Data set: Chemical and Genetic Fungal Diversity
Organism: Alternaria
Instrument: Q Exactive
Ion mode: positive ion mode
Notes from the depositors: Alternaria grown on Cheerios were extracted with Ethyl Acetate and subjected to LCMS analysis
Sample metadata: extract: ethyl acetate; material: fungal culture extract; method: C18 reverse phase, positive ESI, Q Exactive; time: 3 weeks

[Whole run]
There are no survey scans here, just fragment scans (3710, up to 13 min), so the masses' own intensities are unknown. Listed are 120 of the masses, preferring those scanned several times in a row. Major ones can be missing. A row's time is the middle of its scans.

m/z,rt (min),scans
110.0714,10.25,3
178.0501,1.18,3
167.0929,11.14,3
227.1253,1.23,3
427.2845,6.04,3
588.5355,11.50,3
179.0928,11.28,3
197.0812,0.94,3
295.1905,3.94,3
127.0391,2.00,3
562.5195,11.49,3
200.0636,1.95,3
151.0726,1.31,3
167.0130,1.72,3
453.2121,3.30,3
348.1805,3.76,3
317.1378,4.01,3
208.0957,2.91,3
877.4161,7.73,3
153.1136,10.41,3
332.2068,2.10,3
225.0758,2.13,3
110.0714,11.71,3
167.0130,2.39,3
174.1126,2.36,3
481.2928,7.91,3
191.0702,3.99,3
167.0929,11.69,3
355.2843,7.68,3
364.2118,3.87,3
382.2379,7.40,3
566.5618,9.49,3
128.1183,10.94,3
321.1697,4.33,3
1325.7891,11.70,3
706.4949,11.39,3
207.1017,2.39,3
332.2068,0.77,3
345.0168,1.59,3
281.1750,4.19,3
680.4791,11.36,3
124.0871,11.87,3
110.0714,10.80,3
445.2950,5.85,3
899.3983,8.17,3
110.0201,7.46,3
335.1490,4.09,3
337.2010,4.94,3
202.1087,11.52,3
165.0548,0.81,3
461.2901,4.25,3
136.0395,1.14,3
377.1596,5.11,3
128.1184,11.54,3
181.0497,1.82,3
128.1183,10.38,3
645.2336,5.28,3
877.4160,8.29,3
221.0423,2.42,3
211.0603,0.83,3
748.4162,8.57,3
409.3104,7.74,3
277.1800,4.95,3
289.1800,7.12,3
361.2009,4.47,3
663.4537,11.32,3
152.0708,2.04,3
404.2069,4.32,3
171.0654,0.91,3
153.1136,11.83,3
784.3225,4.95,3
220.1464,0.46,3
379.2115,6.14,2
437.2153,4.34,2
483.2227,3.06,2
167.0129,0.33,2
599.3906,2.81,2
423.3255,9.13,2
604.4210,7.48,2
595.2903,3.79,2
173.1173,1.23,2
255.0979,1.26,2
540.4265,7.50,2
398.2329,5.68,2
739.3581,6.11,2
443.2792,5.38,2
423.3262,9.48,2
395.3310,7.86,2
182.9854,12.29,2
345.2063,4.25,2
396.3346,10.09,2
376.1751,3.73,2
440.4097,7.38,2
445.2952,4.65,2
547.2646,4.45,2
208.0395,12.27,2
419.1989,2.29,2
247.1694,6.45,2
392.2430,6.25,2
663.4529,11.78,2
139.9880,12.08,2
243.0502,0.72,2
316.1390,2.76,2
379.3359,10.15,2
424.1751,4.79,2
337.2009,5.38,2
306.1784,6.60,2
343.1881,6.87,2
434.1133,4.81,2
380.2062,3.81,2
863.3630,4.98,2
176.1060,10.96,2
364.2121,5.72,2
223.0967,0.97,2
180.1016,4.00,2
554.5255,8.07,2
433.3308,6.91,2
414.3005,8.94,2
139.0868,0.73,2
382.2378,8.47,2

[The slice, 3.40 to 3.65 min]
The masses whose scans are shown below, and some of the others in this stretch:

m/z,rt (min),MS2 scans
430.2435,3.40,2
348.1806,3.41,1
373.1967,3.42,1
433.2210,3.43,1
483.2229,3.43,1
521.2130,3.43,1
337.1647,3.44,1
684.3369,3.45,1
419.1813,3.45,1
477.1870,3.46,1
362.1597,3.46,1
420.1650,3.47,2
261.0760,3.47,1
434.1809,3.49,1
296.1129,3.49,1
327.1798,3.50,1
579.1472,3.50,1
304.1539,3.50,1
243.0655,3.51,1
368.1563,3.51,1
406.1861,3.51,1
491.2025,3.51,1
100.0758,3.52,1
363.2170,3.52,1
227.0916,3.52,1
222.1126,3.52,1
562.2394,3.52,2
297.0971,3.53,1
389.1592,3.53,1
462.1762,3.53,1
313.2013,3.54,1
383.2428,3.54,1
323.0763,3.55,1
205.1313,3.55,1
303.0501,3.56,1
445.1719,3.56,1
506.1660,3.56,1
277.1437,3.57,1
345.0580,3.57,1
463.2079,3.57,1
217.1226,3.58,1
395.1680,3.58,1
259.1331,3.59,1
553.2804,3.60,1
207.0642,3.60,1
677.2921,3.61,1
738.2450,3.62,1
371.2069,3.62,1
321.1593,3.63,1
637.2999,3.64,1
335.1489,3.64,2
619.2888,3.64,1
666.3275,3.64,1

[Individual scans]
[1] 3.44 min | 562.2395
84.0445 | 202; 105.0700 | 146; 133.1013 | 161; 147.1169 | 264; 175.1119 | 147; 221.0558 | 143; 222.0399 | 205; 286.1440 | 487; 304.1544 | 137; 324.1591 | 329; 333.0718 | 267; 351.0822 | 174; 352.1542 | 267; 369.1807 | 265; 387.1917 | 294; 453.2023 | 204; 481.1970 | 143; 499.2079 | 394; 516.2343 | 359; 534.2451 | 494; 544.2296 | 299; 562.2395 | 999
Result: Ion formula probably C27H36N3O10+. This ion alone may not settle the call. Estimated probability 0.76.
Peak formulas, by exact mass: 84.0445 C4H6NO+; 105.0700 C8H9+; 133.1013 C10H13+; 147.1169 C11H15+; 175.1119 C12H15O+; 221.0558 C10H9N2O4+; 222.0399 C10H8NO5+; 286.1440 C17H20NO3+; 304.1544 C17H22NO4+; 324.1591 C20H22NO3+; 333.0718 C15H13N2O7+; 351.0822 C15H15N2O8+; 352.1542 C21H22NO4+; 369.1807 C21H25N2O4+; 387.1917 C21H27N2O5+; 453.2023 C25H29N2O6+; 481.1970 C26H29N2O7+; 499.2079 C26H31N2O8+; 516.2343 C26H34N3O8+; 534.2451 C26H36N3O9+; 544.2296 C27H34N3O9+; 562.2395 C27H36N3O10+ precursor

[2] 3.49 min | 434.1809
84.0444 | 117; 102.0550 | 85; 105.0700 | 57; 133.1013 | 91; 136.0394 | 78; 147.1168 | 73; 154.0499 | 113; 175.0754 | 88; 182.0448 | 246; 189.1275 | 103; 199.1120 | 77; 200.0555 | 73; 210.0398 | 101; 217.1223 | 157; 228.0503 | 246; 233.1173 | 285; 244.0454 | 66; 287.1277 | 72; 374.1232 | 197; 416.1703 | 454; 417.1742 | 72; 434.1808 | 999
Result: Ion formula C22H28NO8+; adduct and structure open. Estimated probability 0.98.
Peak formulas, by exact mass: 84.0444 C4H6NO+; 102.0550 C4H8NO2+; 105.0700 C8H9+; 133.1013 C10H13+; 136.0394 C7H6NO2+; 147.1168 C11H15+; 154.0499 C7H8NO3+; 175.0754 C11H11O2+; 182.0448 C8H8NO4+; 189.1275 C13H17O+; 199.1120 C14H15O+; 200.0555 C8H10NO5+; 210.0398 C9H8NO5+; 217.1223 C14H17O2+; 228.0503 C9H10NO6+; 233.1173 C14H17O3+; 244.0454 C9H10NO7+; 287.1277 C17H19O4+; 374.1232 C19H20NO7+; 416.1703 C22H26NO7+; 434.1808 C22H28NO8+ precursor

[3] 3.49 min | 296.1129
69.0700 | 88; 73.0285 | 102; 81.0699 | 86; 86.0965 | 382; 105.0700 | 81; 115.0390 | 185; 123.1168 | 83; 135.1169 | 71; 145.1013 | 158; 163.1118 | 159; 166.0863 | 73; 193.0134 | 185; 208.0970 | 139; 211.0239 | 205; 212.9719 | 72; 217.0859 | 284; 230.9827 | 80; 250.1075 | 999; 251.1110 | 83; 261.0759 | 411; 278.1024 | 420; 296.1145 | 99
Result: Likely formula C14H17NO6 ([M+H]+, ion C14H18NO6+). Estimated probability 0.86.
Peak formulas, by exact mass: 69.0700 C5H9+; 73.0285 C3H5O2+; 81.0699 C6H9+; 86.0965 C5H12N+; 105.0700 C8H9+; 115.0390 C5H7O3+; 123.1168 C9H15+; 135.1169 C10H15+; 145.1013 C11H13+; 163.1118 C11H15O+; 166.0863 C9H12NO2+; 193.0134 C9H5O5+; 208.0970 C11H14NO3+; 211.0239 C9H7O6+; 217.0859 C13H13O3+; 250.1075 C13H16NO4+; 261.0759 C14H13O5+; 278.1024 C14H16NO5+; 296.1145 C14H18NO6+ precursor

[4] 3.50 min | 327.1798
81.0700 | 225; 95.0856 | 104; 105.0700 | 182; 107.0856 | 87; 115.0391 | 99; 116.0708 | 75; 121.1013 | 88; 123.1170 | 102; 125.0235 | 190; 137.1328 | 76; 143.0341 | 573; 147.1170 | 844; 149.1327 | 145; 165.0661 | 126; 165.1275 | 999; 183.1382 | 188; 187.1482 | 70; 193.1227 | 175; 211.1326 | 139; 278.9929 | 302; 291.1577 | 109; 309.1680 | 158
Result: Likely formula C17H26O6 ([M+H]+, ion C17H27O6+). Estimated probability 0.87.
Peak formulas, by exact mass: 81.0700 C6H9+; 95.0856 C7H11+; 105.0700 C8H9+; 107.0856 C8H11+; 115.0391 C5H7O3+; 121.1013 C9H13+; 123.1170 C9H15+; 125.0235 C6H5O3+; 137.1328 C10H17+; 143.0341 C6H7O4+; 147.1170 C11H15+; 149.1327 C11H17+; 165.1275 C11H17O+; 183.1382 C11H19O2+; 187.1482 C14H19+; 193.1227 C12H17O2+; 211.1326 C12H19O3+

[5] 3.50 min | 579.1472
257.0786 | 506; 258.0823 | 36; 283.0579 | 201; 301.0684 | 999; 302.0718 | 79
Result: Ion formula C28H28NaO12+; adduct and structure open. Estimated probability 0.97.
Peak formulas, by exact mass: 257.0786 C13H14NaO4+; 283.0579 C14H12NaO5+; 301.0684 C14H14NaO6+

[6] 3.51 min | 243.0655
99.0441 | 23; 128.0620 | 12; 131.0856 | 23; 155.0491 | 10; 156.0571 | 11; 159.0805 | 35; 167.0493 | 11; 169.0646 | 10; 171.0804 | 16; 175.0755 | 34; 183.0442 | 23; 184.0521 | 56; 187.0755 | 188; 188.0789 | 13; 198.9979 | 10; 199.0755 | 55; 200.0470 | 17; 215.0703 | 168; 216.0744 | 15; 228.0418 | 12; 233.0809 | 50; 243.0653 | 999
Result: Ion formula C14H11O4+; adduct and structure open. Estimated probability 1.00.
Peak formulas, by exact mass: 155.0491 C11H7O+; 159.0805 C11H11O+; 167.0493 C12H7O+; 169.0646 C12H9O+; 171.0804 C12H11O+; 183.0442 C12H7O2+; 184.0521 C12H8O2+•; 187.0755 C12H11O2+; 199.0755 C13H11O2+; 215.0703 C13H11O3+; 243.0653 C14H11O4+ precursor

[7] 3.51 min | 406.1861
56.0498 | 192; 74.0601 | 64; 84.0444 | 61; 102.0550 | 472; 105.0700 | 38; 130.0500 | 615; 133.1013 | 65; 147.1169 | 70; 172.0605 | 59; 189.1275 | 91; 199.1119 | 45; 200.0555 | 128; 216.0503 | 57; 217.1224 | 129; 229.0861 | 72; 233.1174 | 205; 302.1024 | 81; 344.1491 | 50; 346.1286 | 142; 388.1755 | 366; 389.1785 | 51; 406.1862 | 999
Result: Likely formula C21H27NO7 ([M+H]+, ion C21H28NO7+). Estimated probability 0.96.
Peak formulas, by exact mass: 56.0498 C3H6N+; 74.0601 C3H8NO+; 84.0444 C4H6NO+; 102.0550 C4H8NO2+; 105.0700 C8H9+; 130.0500 C5H8NO3+; 133.1013 C10H13+; 147.1169 C11H15+; 172.0605 C7H10NO4+; 189.1275 C13H17O+; 199.1119 C14H15O+; 200.0555 C8H10NO5+; 216.0503 C8H10NO6+; 217.1224 C14H17O2+; 229.0861 C14H13O3+; 233.1174 C14H17O3+; 302.1024 C16H16NO5+; 344.1491 C19H22NO5+; 346.1286 C18H20NO6+; 388.1755 C21H26NO6+; 406.1862 C21H28NO7+ precursor

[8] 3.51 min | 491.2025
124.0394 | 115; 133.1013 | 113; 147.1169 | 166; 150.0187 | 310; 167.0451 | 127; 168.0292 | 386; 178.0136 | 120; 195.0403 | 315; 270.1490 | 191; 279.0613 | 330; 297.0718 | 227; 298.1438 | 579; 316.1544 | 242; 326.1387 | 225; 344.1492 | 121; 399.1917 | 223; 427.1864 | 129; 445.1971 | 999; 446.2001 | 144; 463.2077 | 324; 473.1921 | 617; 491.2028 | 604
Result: Likely formula C24H30N2O9 ([M+H]+, ion C24H31N2O9+). Estimated probability 0.83.
Peak formulas, by exact mass: 124.0394 C6H6NO2+; 133.1013 C10H13+; 147.1169 C11H15+; 150.0187 C7H4NO3+; 167.0451 C7H7N2O3+; 168.0292 C7H6NO4+; 195.0403 C8H7N2O4+; 270.1490 C17H20NO2+; 279.0613 C12H11N2O6+; 297.0718 C12H13N2O7+; 298.1438 C18H20NO3+; 316.1544 C18H22NO4+; 326.1387 C19H20NO4+; 344.1492 C19H22NO5+; 399.1917 C22H27N2O5+; 427.1864 C23H27N2O6+; 445.1971 C23H29N2O7+; 463.2077 C23H31N2O8+; 473.1921 C24H29N2O8+; 491.2028 C24H31N2O9+ precursor

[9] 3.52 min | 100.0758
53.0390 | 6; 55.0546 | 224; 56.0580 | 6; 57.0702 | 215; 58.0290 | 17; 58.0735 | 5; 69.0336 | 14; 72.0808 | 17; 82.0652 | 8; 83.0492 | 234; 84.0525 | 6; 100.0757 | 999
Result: Ion formula C5H10NO+; adduct and structure open. Estimated probability 1.00.
Peak formulas, by exact mass: 55.0546 C4H7+; 57.0702 C4H9+; 58.0290 C2H4NO+; 69.0336 C4H5O+; 72.0808 C4H10N+; 83.0492 C5H7O+; 100.0757 C5H10NO+ precursor

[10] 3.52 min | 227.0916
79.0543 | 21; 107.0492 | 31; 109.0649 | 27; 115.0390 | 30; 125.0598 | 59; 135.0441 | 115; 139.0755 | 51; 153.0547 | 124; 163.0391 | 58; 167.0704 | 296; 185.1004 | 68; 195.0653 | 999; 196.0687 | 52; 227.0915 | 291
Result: Likely formula C11H14O5 ([M+H]+, ion C11H15O5+). Estimated probability 0.95.
Peak formulas, by exact mass: 125.0598 C7H9O2+; 135.0441 C8H7O2+; 139.0755 C8H11O2+; 153.0547 C8H9O3+; 163.0391 C9H7O3+; 167.0704 C9H11O3+; 195.0653 C10H11O4+; 227.0915 C11H15O5+ precursor

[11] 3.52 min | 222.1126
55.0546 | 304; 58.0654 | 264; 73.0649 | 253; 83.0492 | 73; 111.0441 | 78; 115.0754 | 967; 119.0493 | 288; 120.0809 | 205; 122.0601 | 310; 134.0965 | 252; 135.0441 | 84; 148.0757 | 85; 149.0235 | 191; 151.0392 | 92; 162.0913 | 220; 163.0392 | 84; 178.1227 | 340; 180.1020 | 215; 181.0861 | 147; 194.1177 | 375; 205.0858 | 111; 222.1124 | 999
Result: Ion formula C12H16NO3+; adduct and structure open. Estimated probability 0.99.
Peak formulas, by exact mass: 55.0546 C4H7+; 58.0654 C3H8N+; 73.0649 C4H9O+; 83.0492 C5H7O+; 111.0441 C6H7O2+; 115.0754 C6H11O2+; 119.0493 C8H7O+; 120.0809 C8H10N+; 122.0601 C7H8NO+; 134.0965 C9H12N+; 135.0441 C8H7O2+; 148.0757 C9H10NO+; 149.0235 C8H5O3+; 151.0392 C8H7O3+; 162.0913 C10H12NO+; 163.0392 C9H7O3+; 178.1227 C11H16NO+; 180.1020 C10H14NO2+; 181.0861 C10H13O3+; 194.1177 C11H16NO2+; 205.0858 C12H13O3+; 222.1124 C12H16NO3+ precursor

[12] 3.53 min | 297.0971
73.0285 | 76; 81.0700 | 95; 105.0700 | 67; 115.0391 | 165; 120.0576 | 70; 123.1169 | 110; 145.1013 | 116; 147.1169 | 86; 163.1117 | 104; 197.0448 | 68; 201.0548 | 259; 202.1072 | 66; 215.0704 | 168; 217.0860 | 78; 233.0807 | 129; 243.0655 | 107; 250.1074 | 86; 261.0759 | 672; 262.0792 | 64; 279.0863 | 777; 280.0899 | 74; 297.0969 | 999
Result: Likely formula C14H16O7 ([M+H]+, ion C14H17O7+). Estimated probability 0.85.
Peak formulas, by exact mass: 73.0285 C3H5O2+; 81.0700 C6H9+; 105.0700 C8H9+; 115.0391 C5H7O3+; 145.1013 C11H13+; 147.1169 C11H15+; 163.1117 C11H15O+; 197.0448 C9H9O5+; 201.0548 C12H9O3+; 215.0704 C13H11O3+; 217.0860 C13H13O3+; 233.0807 C13H13O4+; 243.0655 C14H11O4+; 261.0759 C14H13O5+; 279.0863 C14H15O6+; 297.0969 C14H17O7+ precursor

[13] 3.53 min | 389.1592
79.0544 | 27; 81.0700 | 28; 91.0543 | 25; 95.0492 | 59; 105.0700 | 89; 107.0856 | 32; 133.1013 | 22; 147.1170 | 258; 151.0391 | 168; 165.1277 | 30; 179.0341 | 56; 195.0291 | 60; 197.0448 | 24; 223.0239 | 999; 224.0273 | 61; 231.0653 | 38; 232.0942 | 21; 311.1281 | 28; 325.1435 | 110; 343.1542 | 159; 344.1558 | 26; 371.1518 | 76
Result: Likely formula C21H24O7 ([M+H]+, ion C21H25O7+). Estimated probability 0.87.
Peak formulas, by exact mass: 95.0492 C6H7O+; 105.0700 C8H9+; 147.1170 C11H15+; 151.0391 C8H7O3+; 179.0341 C9H7O4+; 195.0291 C9H7O5+; 223.0239 C10H7O6+; 325.1435 C20H21O4+; 343.1542 C20H23O5+

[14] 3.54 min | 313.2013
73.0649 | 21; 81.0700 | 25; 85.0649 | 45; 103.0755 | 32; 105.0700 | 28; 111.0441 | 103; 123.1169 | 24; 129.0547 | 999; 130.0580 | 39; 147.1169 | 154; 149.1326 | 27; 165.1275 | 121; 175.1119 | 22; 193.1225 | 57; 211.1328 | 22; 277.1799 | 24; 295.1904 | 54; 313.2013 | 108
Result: Ion formula probably C17H29O5+. Estimated probability 0.90.
Peak formulas, by exact mass: 85.0649 C5H9O+; 111.0441 C6H7O2+; 129.0547 C6H9O3+; 147.1169 C11H15+; 165.1275 C11H17O+; 193.1225 C12H17O2+; 295.1904 C17H27O4+; 313.2013 C17H29O5+ precursor

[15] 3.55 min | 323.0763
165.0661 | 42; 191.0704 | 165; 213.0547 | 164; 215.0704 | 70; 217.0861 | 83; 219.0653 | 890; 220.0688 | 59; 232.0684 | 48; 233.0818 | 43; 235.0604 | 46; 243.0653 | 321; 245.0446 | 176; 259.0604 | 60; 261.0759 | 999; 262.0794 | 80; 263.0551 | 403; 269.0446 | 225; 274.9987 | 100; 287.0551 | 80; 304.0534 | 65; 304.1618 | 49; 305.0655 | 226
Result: Likely formula C15H14O8 ([M+H]+, ion C15H15O8+). Estimated probability 0.99.
Peak formulas, by exact mass: 191.0704 C11H11O3+; 213.0547 C13H9O3+; 215.0704 C13H11O3+; 217.0861 C13H13O3+; 219.0653 C12H11O4+; 233.0818 C13H13O4+; 235.0604 C12H11O5+; 243.0653 C14H11O4+; 245.0446 C13H9O5+; 259.0604 C14H11O5+; 261.0759 C14H13O5+; 263.0551 C13H11O6+; 269.0446 C15H9O5+; 287.0551 C15H11O6+; 305.0655 C15H13O7+
Possible structures for C15H14O8 [M+H]+ (probability): 0.32 COc1cc(O)c(C(=O)O)c(C2=CC(=O)OC2(C)CC(=O)O)c1; 0.08 COc1cc(O)c2c(c1)C1(CC(=O)O)OC(=O)CC1(C)OC2=O; 0.06 COc1cc(O)c2c(c1)C(=CC(=O)O)C(C)(CC(=O)O)OC2=O; 0.54 none of these

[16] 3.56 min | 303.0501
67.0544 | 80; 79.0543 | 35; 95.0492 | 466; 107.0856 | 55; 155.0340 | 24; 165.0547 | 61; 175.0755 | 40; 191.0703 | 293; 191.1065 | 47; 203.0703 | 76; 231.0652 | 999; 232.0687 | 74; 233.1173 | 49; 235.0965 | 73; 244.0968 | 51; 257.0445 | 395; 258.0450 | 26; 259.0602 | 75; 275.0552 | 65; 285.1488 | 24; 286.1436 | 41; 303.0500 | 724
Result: Ion formula C15H11O7+; adduct and structure open. Estimated probability 1.00.
Peak formulas, by exact mass: 203.0703 C12H11O3+; 231.0652 C13H11O4+; 257.0445 C14H9O5+; 259.0602 C14H11O5+; 275.0552 C14H11O6+; 303.0500 C15H11O7+ precursor

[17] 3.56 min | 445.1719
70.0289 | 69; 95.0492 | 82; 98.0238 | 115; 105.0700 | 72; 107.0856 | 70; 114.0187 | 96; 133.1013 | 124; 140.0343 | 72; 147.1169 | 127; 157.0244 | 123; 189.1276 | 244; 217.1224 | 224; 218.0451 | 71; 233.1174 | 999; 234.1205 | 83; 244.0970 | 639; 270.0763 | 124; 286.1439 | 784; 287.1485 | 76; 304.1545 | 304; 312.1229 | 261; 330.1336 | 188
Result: Candidate ion formulas, none certain: C21H25N4O7+ 0.85. The first would be C21H24N4O7 as [M+H]+. If C21H25N4O7+: assigned ions: 330.1336 C18H20NO5+, 312.1229 C18H18NO4+, 304.1545 C17H22NO4+, 286.1439 C17H20NO3+, 270.0763 C15H12NO4+, 244.0970 C14H14NO3+, 233.1174 C14H17O3+, 218.0451 C11H8NO4+, 217.1224 C14H17O2+, 189.1276 C13H17O+, 157.0244 C5H5N2O4+, 147.1169 C11H15+, 140.0343 C6H6NO3+, 133.1013 C10H13+, 114.0187 C4H4NO3+, 107.0856 C8H11+, 105.0700 C8H9+, 98.0238 C4H4NO2+, 95.0492 C6H7O+, 70.0289 C3H4NO+.

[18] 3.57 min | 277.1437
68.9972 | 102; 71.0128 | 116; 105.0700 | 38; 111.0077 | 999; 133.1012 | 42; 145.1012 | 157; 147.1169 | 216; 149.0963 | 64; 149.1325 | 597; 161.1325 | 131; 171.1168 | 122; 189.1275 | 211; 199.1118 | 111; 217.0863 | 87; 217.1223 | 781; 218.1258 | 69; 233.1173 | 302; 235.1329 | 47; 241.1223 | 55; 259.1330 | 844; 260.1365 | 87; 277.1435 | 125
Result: Ion formula C16H21O4+; adduct and structure open. Estimated probability 0.95.
Peak formulas, by exact mass: 68.9972 C3HO2+; 71.0128 C3H3O2+; 111.0077 C5H3O3+; 133.1012 C10H13+; 145.1012 C11H13+; 147.1169 C11H15+; 149.0963 C10H13O+; 149.1325 C11H17+; 161.1325 C12H17+; 171.1168 C13H15+; 189.1275 C13H17O+; 199.1118 C14H15O+; 217.0863 C13H13O3+; 217.1223 C14H17O2+; 233.1173 C14H17O3+; 235.1329 C14H19O3+; 241.1223 C16H17O2+; 259.1330 C16H19O3+; 277.1435 C16H21O4+ precursor

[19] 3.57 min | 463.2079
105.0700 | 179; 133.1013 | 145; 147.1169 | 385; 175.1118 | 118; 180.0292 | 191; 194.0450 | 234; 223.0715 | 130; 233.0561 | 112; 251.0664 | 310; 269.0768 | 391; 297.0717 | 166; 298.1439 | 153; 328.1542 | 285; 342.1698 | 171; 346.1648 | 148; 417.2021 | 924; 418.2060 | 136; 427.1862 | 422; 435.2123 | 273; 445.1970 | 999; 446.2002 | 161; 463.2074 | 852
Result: Ion formula C23H31N2O8+; adduct and structure open. Estimated probability 0.99. Class: Carboxylic acids and derivatives.
Peak formulas, by exact mass: 105.0700 C8H9+; 133.1013 C10H13+; 147.1169 C11H15+; 175.1118 C12H15O+; 180.0292 C8H6NO4+; 194.0450 C9H8NO4+; 223.0715 C10H11N2O4+; 233.0561 C11H9N2O4+; 251.0664 C11H11N2O5+; 269.0768 C11H13N2O6+; 297.0717 C12H13N2O7+; 298.1439 C18H20NO3+; 328.1542 C19H22NO4+; 342.1698 C20H24NO4+; 346.1648 C19H24NO5+; 417.2021 C22H29N2O6+; 427.1862 C23H27N2O6+; 435.2123 C22H31N2O7+; 445.1970 C23H29N2O7+; 463.2074 C23H31N2O8+ precursor

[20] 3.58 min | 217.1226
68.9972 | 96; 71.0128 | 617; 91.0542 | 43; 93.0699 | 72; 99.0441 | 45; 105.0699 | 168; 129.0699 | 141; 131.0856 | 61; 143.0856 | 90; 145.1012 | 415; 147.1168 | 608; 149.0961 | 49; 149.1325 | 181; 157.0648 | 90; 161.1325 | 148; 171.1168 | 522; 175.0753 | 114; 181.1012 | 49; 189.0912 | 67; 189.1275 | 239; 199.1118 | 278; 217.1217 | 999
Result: Ion formula C14H17O2+; adduct and structure open. Estimated probability 0.99.
Peak formulas, by exact mass: 68.9972 C3HO2+; 71.0128 C3H3O2+; 91.0542 C7H7+; 93.0699 C7H9+; 99.0441 C5H7O2+; 105.0699 C8H9+; 129.0699 C10H9+; 131.0856 C10H11+; 143.0856 C11H11+; 145.1012 C11H13+; 147.1168 C11H15+; 149.0961 C10H13O+; 157.0648 C11H9O+; 161.1325 C12H17+; 171.1168 C13H15+; 175.0753 C11H11O2+; 181.1012 C14H13+; 189.0912 C12H13O2+; 189.1275 C13H17O+; 199.1118 C14H15O+; 217.1217 C14H17O2+ precursor

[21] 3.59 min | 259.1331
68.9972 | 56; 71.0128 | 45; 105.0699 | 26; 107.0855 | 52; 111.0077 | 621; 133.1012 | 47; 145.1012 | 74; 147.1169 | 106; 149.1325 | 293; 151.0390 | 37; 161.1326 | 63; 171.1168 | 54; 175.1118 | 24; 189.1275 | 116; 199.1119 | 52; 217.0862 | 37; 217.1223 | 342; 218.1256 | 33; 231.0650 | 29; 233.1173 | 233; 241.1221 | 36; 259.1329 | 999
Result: Ion formula C16H19O3+; adduct and structure open. Estimated probability 0.98.
Peak formulas, by exact mass: 68.9972 C3HO2+; 71.0128 C3H3O2+; 105.0699 C8H9+; 107.0855 C8H11+; 111.0077 C5H3O3+; 133.1012 C10H13+; 145.1012 C11H13+; 147.1169 C11H15+; 151.0390 C8H7O3+; 161.1326 C12H17+; 171.1168 C13H15+; 189.1275 C13H17O+; 199.1119 C14H15O+; 217.0862 C13H13O3+; 217.1223 C14H17O2+; 233.1173 C14H17O3+; 241.1221 C16H17O2+; 259.1329 C16H19O3+ precursor

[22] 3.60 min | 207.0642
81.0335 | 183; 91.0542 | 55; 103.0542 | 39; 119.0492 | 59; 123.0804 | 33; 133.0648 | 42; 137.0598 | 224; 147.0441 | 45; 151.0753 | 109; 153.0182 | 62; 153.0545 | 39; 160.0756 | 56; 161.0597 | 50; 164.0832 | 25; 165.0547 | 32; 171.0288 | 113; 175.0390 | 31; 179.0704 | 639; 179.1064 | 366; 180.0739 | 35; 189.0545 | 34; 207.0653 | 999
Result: Ion formula C11H11O4+; adduct and structure open. Estimated probability 0.92.
Peak formulas, by exact mass: 81.0335 C5H5O+; 91.0542 C7H7+; 103.0542 C8H7+; 119.0492 C8H7O+; 123.0804 C8H11O+; 133.0648 C9H9O+; 137.0598 C8H9O2+; 147.0441 C9H7O2+; 151.0753 C9H11O2+; 153.0182 C7H5O4+; 153.0545 C8H9O3+; 161.0597 C10H9O2+; 165.0547 C9H9O3+; 175.0390 C10H7O3+; 179.0704 C10H11O3+; 189.0545 C11H9O3+; 207.0653 C11H11O4+ precursor

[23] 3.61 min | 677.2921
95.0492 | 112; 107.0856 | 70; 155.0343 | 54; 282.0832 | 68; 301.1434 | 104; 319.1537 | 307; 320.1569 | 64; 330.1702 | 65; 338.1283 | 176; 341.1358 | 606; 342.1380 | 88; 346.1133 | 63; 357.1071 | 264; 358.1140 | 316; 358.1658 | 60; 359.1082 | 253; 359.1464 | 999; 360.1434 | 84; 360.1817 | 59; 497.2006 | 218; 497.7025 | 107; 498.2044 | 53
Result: Small ions: 155.0343 C7H7O4+, 107.0856 C8H11+, 95.0492 C6H7O+.

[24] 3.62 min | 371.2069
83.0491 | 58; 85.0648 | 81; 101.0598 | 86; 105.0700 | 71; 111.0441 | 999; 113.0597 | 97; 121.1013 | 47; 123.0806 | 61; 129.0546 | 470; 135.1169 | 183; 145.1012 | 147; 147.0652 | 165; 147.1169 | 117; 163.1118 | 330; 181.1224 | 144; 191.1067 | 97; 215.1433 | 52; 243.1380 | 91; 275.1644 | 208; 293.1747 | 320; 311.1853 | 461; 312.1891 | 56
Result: Likely formula C19H30O7 ([M+H]+, ion C19H31O7+). Estimated probability 0.88.
Peak formulas, by exact mass: 83.0491 C5H7O+; 85.0648 C5H9O+; 101.0598 C5H9O2+; 105.0700 C8H9+; 111.0441 C6H7O2+; 113.0597 C6H9O2+; 121.1013 C9H13+; 123.0806 C8H11O+; 129.0546 C6H9O3+; 135.1169 C10H15+; 145.1012 C11H13+; 147.0652 C6H11O4+; 147.1169 C11H15+; 163.1118 C11H15O+; 181.1224 C11H17O2+; 191.1067 C12H15O2+; 243.1380 C16H19O2+; 275.1644 C17H23O3+; 293.1747 C17H25O4+; 311.1853 C17H27O5+

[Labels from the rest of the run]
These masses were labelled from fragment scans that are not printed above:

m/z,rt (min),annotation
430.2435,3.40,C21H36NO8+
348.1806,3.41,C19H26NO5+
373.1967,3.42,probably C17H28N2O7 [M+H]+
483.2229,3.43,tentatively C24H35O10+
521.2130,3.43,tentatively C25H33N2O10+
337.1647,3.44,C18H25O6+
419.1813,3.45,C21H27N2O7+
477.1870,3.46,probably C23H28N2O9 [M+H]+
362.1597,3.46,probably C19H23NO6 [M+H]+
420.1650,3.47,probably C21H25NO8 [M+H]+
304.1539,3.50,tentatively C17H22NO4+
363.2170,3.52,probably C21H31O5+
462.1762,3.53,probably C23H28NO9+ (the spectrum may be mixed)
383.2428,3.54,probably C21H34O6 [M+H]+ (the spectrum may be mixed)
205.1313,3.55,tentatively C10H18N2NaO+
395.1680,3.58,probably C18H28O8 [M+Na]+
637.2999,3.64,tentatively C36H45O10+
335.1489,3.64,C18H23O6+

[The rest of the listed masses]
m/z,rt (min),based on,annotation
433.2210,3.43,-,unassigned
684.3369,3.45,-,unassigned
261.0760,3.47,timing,probably [M+H-2H2O]+ of the molecule that gives 297.0971 (C14H16O7)
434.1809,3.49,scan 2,C22H28NO8+
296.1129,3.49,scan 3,probably C14H17NO6 [M+H]+
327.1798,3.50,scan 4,probably C17H26O6 [M+H]+
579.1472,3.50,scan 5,C28H28NaO12+
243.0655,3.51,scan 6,C14H11O4+
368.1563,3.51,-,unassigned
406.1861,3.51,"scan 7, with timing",probably [M+NH4]+ of the molecule that gives 389.1592 (C21H24O7)
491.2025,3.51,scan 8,probably C24H30N2O9 [M+H]+
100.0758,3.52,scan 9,C5H10NO+
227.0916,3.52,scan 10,probably C11H14O5 [M+H]+
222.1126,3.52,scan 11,C12H16NO3+
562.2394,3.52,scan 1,tentatively C27H36N3O10+
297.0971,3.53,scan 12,probably C14H16O7 [M+H]+
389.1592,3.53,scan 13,probably C21H24O7 [M+H]+
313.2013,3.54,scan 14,tentatively C17H29O5+
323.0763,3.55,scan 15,probably C15H14O8 [M+H]+
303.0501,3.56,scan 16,C15H11O7+
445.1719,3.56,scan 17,unassigned
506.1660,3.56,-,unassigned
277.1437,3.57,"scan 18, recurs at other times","C16H21O4+ (perhaps background, or a peak's tail)"
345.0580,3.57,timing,probably [M+Na]+ of the molecule that gives 323.0763 (C15H14O8)
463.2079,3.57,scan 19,C23H31N2O8+
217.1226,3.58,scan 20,C14H17O2+
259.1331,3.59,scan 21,C16H19O3+
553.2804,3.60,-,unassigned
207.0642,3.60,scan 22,C11H11O4+
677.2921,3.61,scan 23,unassigned
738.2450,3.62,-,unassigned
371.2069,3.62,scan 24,probably C19H30O7 [M+H]+
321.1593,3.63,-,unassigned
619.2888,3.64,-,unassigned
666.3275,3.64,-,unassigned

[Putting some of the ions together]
- At 3.53 min, 2 masses probably come from one molecule, C14H16O7: 297.0971 [M+H]+ and 261.0760 [M+H-2H2O]+.
- At 3.53 min, 2 masses probably come from one molecule, C21H24O7: 389.1592 [M+H]+ and 406.1861 [M+NH4]+.
- At 3.55 min, 2 masses probably come from one molecule, C15H14O8: 323.0763 [M+H]+ and 345.0580 [M+Na]+.